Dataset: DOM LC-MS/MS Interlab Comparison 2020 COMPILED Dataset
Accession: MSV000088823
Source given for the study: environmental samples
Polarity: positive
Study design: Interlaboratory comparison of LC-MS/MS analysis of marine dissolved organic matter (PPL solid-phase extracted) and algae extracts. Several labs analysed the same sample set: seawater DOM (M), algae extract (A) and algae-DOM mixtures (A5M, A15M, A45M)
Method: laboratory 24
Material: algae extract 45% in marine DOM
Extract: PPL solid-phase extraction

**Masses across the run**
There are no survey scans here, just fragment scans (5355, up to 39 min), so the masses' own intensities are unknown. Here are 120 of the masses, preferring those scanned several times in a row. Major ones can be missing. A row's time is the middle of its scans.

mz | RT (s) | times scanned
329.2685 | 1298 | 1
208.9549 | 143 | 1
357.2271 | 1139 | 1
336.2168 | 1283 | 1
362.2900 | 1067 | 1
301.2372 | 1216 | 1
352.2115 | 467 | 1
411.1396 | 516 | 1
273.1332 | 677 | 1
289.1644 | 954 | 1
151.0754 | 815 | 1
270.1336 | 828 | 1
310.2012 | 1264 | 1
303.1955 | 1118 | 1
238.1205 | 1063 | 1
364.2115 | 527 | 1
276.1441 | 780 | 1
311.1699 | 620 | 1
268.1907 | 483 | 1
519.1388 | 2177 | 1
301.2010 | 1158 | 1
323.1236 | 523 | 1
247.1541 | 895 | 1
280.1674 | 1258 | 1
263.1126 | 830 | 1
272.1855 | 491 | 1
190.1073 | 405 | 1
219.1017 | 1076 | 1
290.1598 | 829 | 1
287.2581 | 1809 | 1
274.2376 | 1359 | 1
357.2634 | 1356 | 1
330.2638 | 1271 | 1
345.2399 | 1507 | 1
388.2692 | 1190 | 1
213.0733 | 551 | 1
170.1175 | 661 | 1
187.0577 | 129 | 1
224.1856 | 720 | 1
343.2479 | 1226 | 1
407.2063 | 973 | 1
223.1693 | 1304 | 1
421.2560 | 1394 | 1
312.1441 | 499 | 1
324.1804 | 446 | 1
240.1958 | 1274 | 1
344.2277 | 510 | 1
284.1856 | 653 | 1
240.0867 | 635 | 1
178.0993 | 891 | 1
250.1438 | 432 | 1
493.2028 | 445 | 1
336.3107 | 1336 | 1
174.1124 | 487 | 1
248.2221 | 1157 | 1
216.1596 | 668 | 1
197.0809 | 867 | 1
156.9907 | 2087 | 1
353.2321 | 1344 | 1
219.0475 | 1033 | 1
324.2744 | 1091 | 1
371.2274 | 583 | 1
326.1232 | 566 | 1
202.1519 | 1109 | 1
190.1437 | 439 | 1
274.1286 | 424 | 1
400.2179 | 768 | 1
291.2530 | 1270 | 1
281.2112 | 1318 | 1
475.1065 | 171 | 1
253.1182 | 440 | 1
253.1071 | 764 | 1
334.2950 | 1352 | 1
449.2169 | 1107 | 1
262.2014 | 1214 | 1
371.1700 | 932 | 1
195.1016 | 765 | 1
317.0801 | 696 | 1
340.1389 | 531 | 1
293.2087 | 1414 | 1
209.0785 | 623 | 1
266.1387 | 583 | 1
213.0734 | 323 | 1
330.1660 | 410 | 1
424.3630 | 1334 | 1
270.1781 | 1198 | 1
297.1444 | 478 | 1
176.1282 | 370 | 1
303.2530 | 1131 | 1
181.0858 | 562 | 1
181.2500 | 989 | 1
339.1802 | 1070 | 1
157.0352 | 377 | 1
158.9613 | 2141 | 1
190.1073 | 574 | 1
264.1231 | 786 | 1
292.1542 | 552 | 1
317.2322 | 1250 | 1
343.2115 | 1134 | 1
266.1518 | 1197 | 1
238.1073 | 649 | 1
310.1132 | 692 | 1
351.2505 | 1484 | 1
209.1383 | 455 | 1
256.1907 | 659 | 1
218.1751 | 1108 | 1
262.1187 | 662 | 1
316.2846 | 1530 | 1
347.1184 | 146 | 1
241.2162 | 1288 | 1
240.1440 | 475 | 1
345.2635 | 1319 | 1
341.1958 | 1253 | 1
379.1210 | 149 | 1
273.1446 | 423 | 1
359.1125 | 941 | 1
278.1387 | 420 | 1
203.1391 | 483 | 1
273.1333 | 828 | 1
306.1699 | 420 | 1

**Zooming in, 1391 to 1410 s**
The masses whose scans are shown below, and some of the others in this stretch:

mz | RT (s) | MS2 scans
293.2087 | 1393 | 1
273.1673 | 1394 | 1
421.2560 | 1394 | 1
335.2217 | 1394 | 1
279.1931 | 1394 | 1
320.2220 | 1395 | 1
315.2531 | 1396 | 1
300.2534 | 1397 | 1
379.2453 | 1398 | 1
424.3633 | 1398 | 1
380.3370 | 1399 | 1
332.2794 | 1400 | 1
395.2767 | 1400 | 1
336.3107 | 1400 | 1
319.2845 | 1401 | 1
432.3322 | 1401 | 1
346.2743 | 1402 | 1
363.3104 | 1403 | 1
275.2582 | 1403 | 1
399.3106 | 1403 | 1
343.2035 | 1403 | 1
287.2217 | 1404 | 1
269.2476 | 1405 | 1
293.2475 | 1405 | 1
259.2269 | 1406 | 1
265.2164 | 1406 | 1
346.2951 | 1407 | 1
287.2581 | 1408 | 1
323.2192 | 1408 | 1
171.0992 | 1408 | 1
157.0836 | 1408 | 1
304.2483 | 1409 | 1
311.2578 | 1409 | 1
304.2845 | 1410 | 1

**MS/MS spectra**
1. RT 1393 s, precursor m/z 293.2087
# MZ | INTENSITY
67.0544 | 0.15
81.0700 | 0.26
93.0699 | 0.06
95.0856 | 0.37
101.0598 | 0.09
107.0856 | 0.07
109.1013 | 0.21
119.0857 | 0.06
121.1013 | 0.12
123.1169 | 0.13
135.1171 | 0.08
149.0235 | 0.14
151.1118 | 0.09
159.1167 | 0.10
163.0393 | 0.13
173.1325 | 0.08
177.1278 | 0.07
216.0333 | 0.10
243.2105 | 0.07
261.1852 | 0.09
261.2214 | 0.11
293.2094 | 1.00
Tentative composition C16H30NaO3+. Another ion of the same compound would help confirm this.
Peak assignments:
67.0544 C5H7+
81.0700 C6H9+
93.0699 C7H9+
95.0856 C7H11+
101.0598 C5H9O2+
107.0856 C8H11+
109.1013 C8H13+
119.0857 C9H11+
121.1013 C9H13+
123.1169 C9H15+
135.1171 C10H15+
151.1118 C10H15O+
159.1167 C12H15+
173.1325 C13H17+
293.2094 C16H30NaO3+ precursor

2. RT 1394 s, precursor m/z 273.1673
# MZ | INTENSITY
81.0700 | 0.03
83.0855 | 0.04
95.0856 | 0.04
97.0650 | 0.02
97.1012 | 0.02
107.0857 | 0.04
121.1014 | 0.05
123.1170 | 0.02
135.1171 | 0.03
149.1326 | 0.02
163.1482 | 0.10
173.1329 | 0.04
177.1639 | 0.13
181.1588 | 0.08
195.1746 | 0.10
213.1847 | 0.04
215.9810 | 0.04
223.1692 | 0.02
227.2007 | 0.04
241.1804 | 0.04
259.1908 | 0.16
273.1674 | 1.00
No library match. No confident formula. By mass alone: 173.1329 C13H17+, 163.1482 C12H19+, 149.1326 C11H17+, 135.1171 C10H15+, 123.1170 C9H15+, 121.1014 C9H13+, 107.0857 C8H11+, 97.1012 C7H13+, 95.0856 C7H11+, 83.0855 C6H11+, 81.0700 C6H9+.

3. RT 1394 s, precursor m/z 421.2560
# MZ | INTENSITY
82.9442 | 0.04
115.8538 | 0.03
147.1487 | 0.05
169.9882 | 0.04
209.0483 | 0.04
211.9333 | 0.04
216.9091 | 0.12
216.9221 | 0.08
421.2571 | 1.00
Tentative composition C22H38NaO6+. Another ion of the same compound would help confirm this.

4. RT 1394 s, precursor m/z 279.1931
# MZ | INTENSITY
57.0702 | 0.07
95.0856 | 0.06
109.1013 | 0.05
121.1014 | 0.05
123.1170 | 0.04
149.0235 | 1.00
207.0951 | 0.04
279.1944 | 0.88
The ion is C15H28NaO3+. Another ion of the same compound would help confirm this.

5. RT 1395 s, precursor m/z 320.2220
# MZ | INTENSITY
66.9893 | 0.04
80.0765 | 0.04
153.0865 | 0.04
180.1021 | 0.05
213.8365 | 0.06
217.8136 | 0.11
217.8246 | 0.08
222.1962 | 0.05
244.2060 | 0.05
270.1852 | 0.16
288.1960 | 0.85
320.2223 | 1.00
The ion is C19H30NO3+.
Peak assignments:
180.1021 C10H14NO2+
244.2060 C17H26N+ (C2H4O3 lost)
270.1852 C18H24NO+
288.1960 C18H26NO2+ (CH4O lost)
320.2223 C19H30NO3+ precursor

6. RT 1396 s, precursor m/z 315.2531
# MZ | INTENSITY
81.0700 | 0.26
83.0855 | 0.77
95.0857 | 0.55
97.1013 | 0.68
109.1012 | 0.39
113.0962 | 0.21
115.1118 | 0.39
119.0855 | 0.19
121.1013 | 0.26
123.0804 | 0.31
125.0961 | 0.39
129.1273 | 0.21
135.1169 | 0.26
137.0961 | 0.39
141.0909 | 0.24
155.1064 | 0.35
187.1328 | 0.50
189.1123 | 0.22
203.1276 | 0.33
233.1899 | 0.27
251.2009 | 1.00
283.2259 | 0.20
Likely formula C18H34O4 ([M+H]+, ion C18H35O4+).
Peak assignments:
81.0700 C6H9+
83.0855 C6H11+
95.0857 C7H11+
97.1013 C7H13+
109.1012 C8H13+
113.0962 C7H13O+
115.1118 C7H15O+
119.0855 C9H11+
121.1013 C9H13+
123.0804 C8H11O+
125.0961 C8H13O+
129.1273 C8H17O+
135.1169 C10H15+
137.0961 C9H13O+
141.0909 C8H13O2+
155.1064 C9H15O2+
187.1328 C10H19O3+
189.1123 C9H17O4+
203.1276 C10H19O4+
233.1899 C16H25O+
251.2009 C16H27O2+

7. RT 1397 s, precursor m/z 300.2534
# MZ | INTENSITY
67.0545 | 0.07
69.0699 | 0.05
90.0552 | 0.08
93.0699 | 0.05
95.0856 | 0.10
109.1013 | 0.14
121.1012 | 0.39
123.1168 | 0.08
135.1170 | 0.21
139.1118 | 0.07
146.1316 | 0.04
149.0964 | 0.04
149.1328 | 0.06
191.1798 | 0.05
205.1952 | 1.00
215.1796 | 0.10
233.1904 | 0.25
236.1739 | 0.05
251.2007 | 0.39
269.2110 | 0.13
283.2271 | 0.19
The ion is C17H34NO3+.
Peak assignments:
67.0545 C5H7+
69.0699 C5H9+
90.0552 C3H8NO2+
93.0699 C7H9+
95.0856 C7H11+
109.1013 C8H13+
121.1012 C9H13+
123.1168 C9H15+
135.1170 C10H15+
139.1118 C9H15O+
149.0964 C10H13O+
149.1328 C11H17+
191.1798 C14H23+
205.1952 C15H25+
215.1796 C16H23+
233.1904 C16H25O+
251.2007 C16H27O2+
269.2110 C16H29O3+ (CH5N lost)
283.2271 C17H31O3+ (NH3 lost)

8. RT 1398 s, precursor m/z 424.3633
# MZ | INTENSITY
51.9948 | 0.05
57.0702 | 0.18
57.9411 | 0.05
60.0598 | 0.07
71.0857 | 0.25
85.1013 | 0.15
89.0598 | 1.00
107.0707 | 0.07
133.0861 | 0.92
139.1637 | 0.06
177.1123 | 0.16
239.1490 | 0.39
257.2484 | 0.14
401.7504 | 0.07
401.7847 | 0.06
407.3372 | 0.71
Likely Laureth-5, CCCCCCCCCCCCOCCOCCOCCOCCOCCO or a close isomer (C22H46O6, [M+NH4]+). Class: Organooxygen compounds.
Peak assignments:
57.0702 C4H9+
71.0857 C5H11+
85.1013 C6H13+
107.0707 C4H11O3+
239.1490 C10H23O6+
407.3372 C22H47O6+ (NH3 lost)

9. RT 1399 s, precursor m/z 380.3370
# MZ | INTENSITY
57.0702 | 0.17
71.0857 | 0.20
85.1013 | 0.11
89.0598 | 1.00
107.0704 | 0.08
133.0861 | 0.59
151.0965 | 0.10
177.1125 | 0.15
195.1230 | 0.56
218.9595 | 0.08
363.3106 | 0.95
Likely 3,6,9,12-Tetraoxatetracosan-1-ol, CCCCCCCCCCCCOCCOCCOCCOCCO or a close isomer (C20H42O5, [M+NH4]+).
Peak assignments:
57.0702 C4H9+
71.0857 C5H11+
85.1013 C6H13+
107.0704 C4H11O3+
151.0965 C6H15O4+
195.1230 C8H19O5+
363.3106 C20H43O5+ (NH3 lost)

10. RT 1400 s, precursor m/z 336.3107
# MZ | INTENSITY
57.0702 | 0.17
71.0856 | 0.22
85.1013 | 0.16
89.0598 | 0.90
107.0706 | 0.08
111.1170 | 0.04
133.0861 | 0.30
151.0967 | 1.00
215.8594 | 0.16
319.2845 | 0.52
Tentatively Triethylene Glycol Monododecyl Ether, CCCCCCCCCCCCOCCOCCOCCO or a related isomer (C18H38O4, [M+NH4]+).
Peak assignments:
57.0702 C4H9+
71.0856 C5H11+
85.1013 C6H13+
107.0706 C4H11O3+
111.1170 C8H15+
151.0967 C6H15O4+
319.2845 C18H39O4+ (NH3 lost)

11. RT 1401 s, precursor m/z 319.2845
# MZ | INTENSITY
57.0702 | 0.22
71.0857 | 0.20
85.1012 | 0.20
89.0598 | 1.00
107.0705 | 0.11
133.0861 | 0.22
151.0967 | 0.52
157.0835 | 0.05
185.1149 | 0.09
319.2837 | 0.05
Comes out with scan 10, and together they fit one molecule, C18H38O4, as [M+NH4]+ there and [M+H]+ here. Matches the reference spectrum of Triethylene Glycol Monododecyl Ether. Formula C18H38O4, ion [M+H]+, structure CCCCCCCCCCCCOCCOCCOCCO. Chain isomers are possible.
Peak assignments:
57.0702 C4H9+
71.0857 C5H11+
85.1012 C6H13+
107.0705 C4H11O3+
151.0967 C6H15O4+
319.2837 C18H39O4+ precursor

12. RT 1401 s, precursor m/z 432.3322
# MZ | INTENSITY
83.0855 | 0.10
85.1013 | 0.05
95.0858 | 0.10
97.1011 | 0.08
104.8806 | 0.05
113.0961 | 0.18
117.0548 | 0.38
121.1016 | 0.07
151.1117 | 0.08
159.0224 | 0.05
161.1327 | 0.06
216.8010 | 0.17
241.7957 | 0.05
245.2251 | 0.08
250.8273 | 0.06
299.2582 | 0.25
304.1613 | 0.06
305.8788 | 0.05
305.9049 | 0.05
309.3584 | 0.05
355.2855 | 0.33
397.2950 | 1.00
Tentative composition C23H46NO6+.
Peak assignments:
83.0855 C6H11+
85.1013 C6H13+
95.0858 C7H11+
97.1011 C7H13+
113.0961 C7H13O+
117.0548 C5H9O3+
121.1016 C9H13+
151.1117 C10H15O+
161.1327 C12H17+
299.2582 C18H35O3+
355.2855 C21H39O4+ (C2H7NO2 lost)
397.2950 C23H41O5+ (H2O + NH3 lost)

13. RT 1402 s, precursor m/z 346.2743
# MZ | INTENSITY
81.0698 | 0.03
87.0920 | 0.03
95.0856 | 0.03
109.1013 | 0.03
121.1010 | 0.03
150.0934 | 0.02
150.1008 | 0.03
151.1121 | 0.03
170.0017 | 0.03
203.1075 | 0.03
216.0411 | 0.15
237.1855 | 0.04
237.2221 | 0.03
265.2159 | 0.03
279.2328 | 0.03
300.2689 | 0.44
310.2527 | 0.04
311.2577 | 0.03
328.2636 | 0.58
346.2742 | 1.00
The ion is C22H36NO2+.
Peak assignments:
81.0698 C6H9+
95.0856 C7H11+
109.1013 C8H13+
121.1010 C9H13+
151.1121 C10H15O+
203.1075 C13H15O2+
237.1855 C15H25O2+
237.2221 C16H29O+
265.2159 C17H29O2+ (C5H7N lost)
279.2328 C18H31O2+ (C4H5N lost)
300.2689 C21H34N+ (CH2O2 lost)
310.2527 C22H32N+ (2 H2O lost)
328.2636 C22H34NO+ (H2O lost)
346.2742 C22H36NO2+ precursor

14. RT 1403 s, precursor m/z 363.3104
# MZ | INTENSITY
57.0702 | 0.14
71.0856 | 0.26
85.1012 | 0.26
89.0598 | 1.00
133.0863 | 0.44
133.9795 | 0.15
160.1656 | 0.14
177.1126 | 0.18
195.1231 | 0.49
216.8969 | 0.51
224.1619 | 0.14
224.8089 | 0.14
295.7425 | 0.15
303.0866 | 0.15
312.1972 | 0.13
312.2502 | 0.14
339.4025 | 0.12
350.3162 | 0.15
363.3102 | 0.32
Comes out with scan 9, and together they fit one molecule, C20H42O5, as [M+NH4]+ there and [M+H]+ here. Likely 3,6,9,12-Tetraoxatetracosan-1-ol, CCCCCCCCCCCCOCCOCCOCCOCCO or a close isomer (C20H42O5, [M+H]+). Class: Organooxygen compounds.
Structure candidates for C20H42O5 [M+H]+, most likely first:
3,6,9,12-Tetraoxatetracosan-1-ol, CCCCCCCCCCCCOCCOCCOCCOCCO (0.43)
2-[2-[2-[2-(3-methylundecoxy)ethoxy]ethoxy]ethoxy]ethanol, CCCCCCCCC(C)CCOCCOCCOCCOCCO (0.04)
2-[2-[2-[2-(5-methylundecoxy)ethoxy]ethoxy]ethoxy]ethanol, CCCCCCC(C)CCCCOCCOCCOCCOCCO (0.04)
2-[2-[2-(2-dodecan-2-yloxyethoxy)ethoxy]ethoxy]ethanol, CCCCCCCCCCC(C)OCCOCCOCCOCCO (0.03)
2-[2-[2-[2-(9-methylundecoxy)ethoxy]ethoxy]ethoxy]ethanol, CCC(C)CCCCCCCCOCCOCCOCCOCCO (0.03)
other (0.43)
Peak assignments:
57.0702 C4H9+
71.0856 C5H11+
85.1012 C6H13+
195.1231 C8H19O5+
363.3102 C20H43O5+ precursor

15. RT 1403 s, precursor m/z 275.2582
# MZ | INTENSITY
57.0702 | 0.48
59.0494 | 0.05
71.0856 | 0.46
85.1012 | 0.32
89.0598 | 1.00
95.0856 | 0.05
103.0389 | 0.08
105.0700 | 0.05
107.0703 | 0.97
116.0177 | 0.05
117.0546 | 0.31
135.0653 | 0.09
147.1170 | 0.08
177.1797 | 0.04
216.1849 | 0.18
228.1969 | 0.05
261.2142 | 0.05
Likely 2-(2-dodecoxyethoxy)ethanol, CCCCCCCCCCCCOCCOCCO or a close isomer (C16H34O3, [M+H]+).
Peak assignments:
57.0702 C4H9+
59.0494 C3H7O+
71.0856 C5H11+
85.1012 C6H13+
95.0856 C7H11+
107.0703 C4H11O3+

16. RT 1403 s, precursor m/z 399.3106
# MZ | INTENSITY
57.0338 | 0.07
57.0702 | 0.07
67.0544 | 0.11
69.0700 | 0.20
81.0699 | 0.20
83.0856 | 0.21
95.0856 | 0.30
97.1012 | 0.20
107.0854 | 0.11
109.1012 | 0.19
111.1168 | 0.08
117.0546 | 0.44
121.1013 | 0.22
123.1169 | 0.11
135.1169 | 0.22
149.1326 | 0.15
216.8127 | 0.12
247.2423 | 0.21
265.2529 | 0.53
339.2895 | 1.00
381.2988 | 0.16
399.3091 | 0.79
Tentative composition C23H43O5+.
Peak assignments:
57.0338 C3H5O+
57.0702 C4H9+
67.0544 C5H7+
69.0700 C5H9+
81.0699 C6H9+
83.0856 C6H11+
95.0856 C7H11+
97.1012 C7H13+
107.0854 C8H11+
109.1012 C8H13+
111.1168 C8H15+
117.0546 C5H9O3+
121.1013 C9H13+
123.1169 C9H15+
135.1169 C10H15+
149.1326 C11H17+
247.2423 C18H31+
265.2529 C18H33O+
339.2895 C21H39O3+ (C2H4O2 lost)
399.3091 C23H43O5+ precursor

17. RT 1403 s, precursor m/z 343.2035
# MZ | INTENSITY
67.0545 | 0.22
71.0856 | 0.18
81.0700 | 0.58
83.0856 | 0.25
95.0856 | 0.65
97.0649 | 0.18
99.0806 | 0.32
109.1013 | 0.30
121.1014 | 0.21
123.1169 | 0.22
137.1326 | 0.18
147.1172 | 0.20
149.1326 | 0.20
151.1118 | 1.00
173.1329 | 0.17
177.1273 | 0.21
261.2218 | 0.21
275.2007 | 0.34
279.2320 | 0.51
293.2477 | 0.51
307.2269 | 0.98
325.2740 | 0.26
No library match. No confident formula. Precursor loses HCl to 307.2269. By mass alone: 173.1329 C13H17+, 151.1118 C10H15O+, 149.1326 C11H17+, 147.1172 C11H15+, 137.1326 C10H17+, 123.1169 C9H15+, 121.1014 C9H13+, 109.1013 C8H13+, 99.0806 C6H11O+, 97.0649 C6H9O+, 95.0856 C7H11+, 83.0856 C6H11+, 81.0700 C6H9+, 71.0856 C5H11+, 67.0545 C5H7+.

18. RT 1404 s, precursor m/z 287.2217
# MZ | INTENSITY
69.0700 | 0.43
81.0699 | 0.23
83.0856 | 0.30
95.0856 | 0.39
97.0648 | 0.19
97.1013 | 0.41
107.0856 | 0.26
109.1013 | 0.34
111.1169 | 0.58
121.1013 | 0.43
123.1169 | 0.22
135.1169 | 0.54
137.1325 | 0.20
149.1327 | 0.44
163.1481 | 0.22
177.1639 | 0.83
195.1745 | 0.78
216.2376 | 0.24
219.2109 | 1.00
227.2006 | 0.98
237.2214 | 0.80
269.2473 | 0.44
Likely formula C16H30O4 ([M+H]+, ion C16H31O4+).
Peak assignments:
69.0700 C5H9+
81.0699 C6H9+
83.0856 C6H11+
95.0856 C7H11+
97.0648 C6H9O+
97.1013 C7H13+
107.0856 C8H11+
109.1013 C8H13+
111.1169 C8H15+
121.1013 C9H13+
123.1169 C9H15+
135.1169 C10H15+
137.1325 C10H17+
149.1327 C11H17+
177.1639 C13H21+
195.1745 C13H23O+ (C3H8O3 lost)
227.2006 C14H27O2+ (C2H4O2 lost)

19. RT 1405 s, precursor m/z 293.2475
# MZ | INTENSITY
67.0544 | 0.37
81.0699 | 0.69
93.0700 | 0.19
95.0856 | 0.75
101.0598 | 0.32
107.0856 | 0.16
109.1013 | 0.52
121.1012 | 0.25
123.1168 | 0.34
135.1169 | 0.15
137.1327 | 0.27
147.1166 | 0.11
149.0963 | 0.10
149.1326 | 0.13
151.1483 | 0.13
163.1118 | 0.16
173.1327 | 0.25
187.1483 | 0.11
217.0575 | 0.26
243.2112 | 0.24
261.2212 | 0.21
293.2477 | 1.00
The ion is C19H33O2+. Another ion of the same compound would help confirm this.
Peak assignments:
67.0544 C5H7+
81.0699 C6H9+
93.0700 C7H9+
95.0856 C7H11+
101.0598 C5H9O2+
107.0856 C8H11+
109.1013 C8H13+
121.1012 C9H13+
123.1168 C9H15+
135.1169 C10H15+
137.1327 C10H17+
147.1166 C11H15+
149.0963 C10H13O+
149.1326 C11H17+
151.1483 C11H19+
163.1118 C11H15O+
243.2112 C18H27+
261.2212 C18H29O+ (CH4O lost)
293.2477 C19H33O2+ precursor

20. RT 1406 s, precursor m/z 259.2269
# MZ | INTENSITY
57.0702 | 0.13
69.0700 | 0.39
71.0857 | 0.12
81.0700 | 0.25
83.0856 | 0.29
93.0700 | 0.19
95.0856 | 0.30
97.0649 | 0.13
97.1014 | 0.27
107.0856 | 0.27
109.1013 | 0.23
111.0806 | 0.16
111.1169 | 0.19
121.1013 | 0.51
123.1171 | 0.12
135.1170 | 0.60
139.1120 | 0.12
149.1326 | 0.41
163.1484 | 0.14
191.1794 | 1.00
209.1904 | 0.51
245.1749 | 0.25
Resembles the [M+H]+ spectrum of Methyl 12-hydroxyoctadecanoate (CCCCCCC(O)CCCCCCCCCCC(=O)OC, m/z 315.2894); the precursor differs by -C4H8. Ion C15H31O3+, neutral C15H30O3. Reads as C4H8 fewer (shorter chain). Treat the relationship as a lead only.
Peak assignments:
57.0702 C4H9+
69.0700 C5H9+
71.0857 C5H11+
81.0700 C6H9+
83.0856 C6H11+
93.0700 C7H9+
95.0856 C7H11+
97.0649 C6H9O+
97.1014 C7H13+
107.0856 C8H11+
109.1013 C8H13+
111.0806 C7H11O+
111.1169 C8H15+
121.1013 C9H13+
123.1171 C9H15+
135.1170 C10H15+
139.1120 C9H15O+
163.1484 C12H19+
191.1794 C14H23+
209.1904 C14H25O+

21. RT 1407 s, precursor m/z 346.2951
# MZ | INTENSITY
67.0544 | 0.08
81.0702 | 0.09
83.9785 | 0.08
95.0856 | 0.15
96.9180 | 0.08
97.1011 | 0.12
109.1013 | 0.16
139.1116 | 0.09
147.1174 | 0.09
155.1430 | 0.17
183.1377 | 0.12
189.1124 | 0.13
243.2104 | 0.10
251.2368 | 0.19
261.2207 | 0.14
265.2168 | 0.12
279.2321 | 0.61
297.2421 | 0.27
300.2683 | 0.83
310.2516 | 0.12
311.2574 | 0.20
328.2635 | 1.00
Likely formula C19H36O4 ([M+NH4]+, ion C19H40NO4+).
Peak assignments:
67.0544 C5H7+
81.0702 C6H9+
95.0856 C7H11+
97.1011 C7H13+
109.1013 C8H13+
139.1116 C9H15O+
147.1174 C11H15+
155.1430 C10H19O+
183.1377 C11H19O2+
189.1124 C9H17O4+
243.2104 C18H27+
251.2368 C17H31O+
261.2207 C18H29O+
265.2168 C17H29O2+
279.2321 C18H31O2+
297.2421 C18H33O3+
311.2574 C19H35O3+ (H2O + NH3 lost)

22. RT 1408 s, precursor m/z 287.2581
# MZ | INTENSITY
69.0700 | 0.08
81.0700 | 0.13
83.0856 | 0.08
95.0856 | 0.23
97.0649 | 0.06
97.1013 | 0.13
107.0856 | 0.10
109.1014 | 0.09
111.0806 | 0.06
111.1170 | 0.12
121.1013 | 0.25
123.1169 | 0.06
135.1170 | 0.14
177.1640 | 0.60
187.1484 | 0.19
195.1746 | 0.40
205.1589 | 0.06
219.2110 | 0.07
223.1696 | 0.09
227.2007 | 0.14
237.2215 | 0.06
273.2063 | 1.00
Likely formula C17H34O3 ([M+H]+, ion C17H35O3+). Much of the strong signal is not assigned to this ion.

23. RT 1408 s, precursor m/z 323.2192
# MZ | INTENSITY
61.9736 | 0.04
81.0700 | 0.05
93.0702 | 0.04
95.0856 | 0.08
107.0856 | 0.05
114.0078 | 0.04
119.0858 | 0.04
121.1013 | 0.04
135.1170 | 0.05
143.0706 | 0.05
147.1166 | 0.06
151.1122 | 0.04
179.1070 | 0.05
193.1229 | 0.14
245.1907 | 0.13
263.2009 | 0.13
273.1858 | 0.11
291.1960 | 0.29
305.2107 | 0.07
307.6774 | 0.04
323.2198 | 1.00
Likely formula C17H32O4 ([M+Na]+, ion C17H32NaO4+). Another ion of the same compound would help confirm this.
Peak assignments:
81.0700 C6H9+
93.0702 C7H9+
95.0856 C7H11+
107.0856 C8H11+
119.0858 C9H11+
121.1013 C9H13+
135.1170 C10H15+
143.0706 C7H11O3+
147.1166 C11H15+
151.1122 C10H15O+
245.1907 C17H25O+
263.2009 C17H27O2+
323.2198 C17H32NaO4+ precursor

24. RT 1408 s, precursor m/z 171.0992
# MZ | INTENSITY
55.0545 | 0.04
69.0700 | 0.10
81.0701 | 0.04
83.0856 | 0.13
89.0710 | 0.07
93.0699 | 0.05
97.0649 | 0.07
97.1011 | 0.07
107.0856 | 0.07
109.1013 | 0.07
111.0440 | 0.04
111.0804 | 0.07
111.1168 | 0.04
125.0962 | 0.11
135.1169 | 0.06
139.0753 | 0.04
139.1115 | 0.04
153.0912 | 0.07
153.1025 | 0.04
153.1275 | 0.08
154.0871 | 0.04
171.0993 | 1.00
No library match. No confident formula. By mass alone: 111.0440 C6H7O2+, 97.0649 C6H9O+.

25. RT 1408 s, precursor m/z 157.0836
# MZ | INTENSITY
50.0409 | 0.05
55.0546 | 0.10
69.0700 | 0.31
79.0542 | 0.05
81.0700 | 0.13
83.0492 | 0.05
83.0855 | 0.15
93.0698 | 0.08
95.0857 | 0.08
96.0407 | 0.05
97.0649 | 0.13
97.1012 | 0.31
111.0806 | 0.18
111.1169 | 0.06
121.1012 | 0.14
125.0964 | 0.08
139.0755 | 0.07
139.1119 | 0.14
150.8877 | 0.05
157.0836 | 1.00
Tentative composition C6H14NaO3+. A better scan would help confirm this.

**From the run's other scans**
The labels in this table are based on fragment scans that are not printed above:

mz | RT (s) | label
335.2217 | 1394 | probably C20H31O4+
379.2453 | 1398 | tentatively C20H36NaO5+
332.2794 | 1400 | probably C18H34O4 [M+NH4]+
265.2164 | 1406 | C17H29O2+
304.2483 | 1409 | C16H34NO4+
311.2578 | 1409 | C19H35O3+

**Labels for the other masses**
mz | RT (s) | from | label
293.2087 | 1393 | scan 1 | tentatively C16H30NaO3+
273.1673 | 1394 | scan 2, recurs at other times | not assigned (perhaps background, or a peak's tail)
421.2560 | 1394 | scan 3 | tentatively C22H38NaO6+
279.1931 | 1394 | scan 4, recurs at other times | probably C15H28NaO3+ (perhaps background, or a peak's tail)
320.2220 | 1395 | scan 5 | C19H30NO3+
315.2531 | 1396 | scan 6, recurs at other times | probably C18H34O4 [M+H]+ (perhaps background, or a peak's tail)
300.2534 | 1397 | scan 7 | C17H34NO3+
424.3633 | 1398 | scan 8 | likely Laureth-5 or an isomer, C22H46O6 [M+NH4]+, usually a lab contaminant
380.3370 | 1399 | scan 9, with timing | probably [M+NH4]+ of the molecule that gives 363.3104 (likely 3,6,9,12-Tetraoxatetracosan-1-ol or an isomer), usually a lab contaminant
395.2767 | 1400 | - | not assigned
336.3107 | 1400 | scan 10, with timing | probably [M+NH4]+ of the molecule that gives 319.2845 (putatively Triethylene Glycol Monododecyl Ether or an isomer), usually a lab contaminant
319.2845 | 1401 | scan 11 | putatively Triethylene Glycol Monododecyl Ether or an isomer, C18H38O4 [M+H]+, usually a lab contaminant
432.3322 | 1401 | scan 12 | tentatively C23H46NO6+
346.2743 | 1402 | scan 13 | C22H36NO2+
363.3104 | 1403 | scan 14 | likely 3,6,9,12-Tetraoxatetracosan-1-ol or an isomer, C20H42O5 [M+H]+, usually a lab contaminant
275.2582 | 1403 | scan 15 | likely 2-(2-dodecoxyethoxy)ethanol or an isomer, C16H34O3 [M+H]+, usually a lab contaminant
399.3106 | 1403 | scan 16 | tentatively C23H43O5+
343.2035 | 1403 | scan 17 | not assigned
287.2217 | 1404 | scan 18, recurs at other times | probably C16H30O4 [M+H]+ (perhaps background, or a peak's tail)
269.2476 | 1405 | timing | probably [M+H-H2O]+ of the molecule that gives 287.2581 (C17H34O3)
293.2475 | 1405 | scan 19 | probably C19H33O2+
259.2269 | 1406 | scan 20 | probably C15H30O3 [M+H]+
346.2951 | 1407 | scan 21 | probably C19H36O4 [M+NH4]+
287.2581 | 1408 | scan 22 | probably C17H34O3 [M+H]+ (the spectrum may be mixed)
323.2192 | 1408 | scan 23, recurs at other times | probably C17H32O4 [M+Na]+ (perhaps background, or a peak's tail)
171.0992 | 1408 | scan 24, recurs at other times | not assigned (perhaps background, or a peak's tail)
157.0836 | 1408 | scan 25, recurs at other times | tentatively C6H14NaO3+ (perhaps background, or a peak's tail)
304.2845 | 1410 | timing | probably [M+NH4]+ of the molecule that gives 287.2581 (C17H34O3)

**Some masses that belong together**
- At 1401 s, 2 masses probably come from one molecule, putatively Triethylene Glycol Monododecyl Ether or an isomer (C18H38O4), usually a lab contaminant: 319.2845 [M+H]+ and 336.3107 [M+NH4]+.
- At 1403 s, 2 masses probably come from one molecule, likely 3,6,9,12-Tetraoxatetracosan-1-ol or an isomer (C20H42O5), usually a lab contaminant: 363.3104 [M+H]+ and 380.3370 [M+NH4]+.
- At 1408 s, 3 masses probably come from one molecule, C17H34O3: 287.2581 [M+H]+, 304.2845 [M+NH4]+ and 269.2476 [M+H-H2O]+.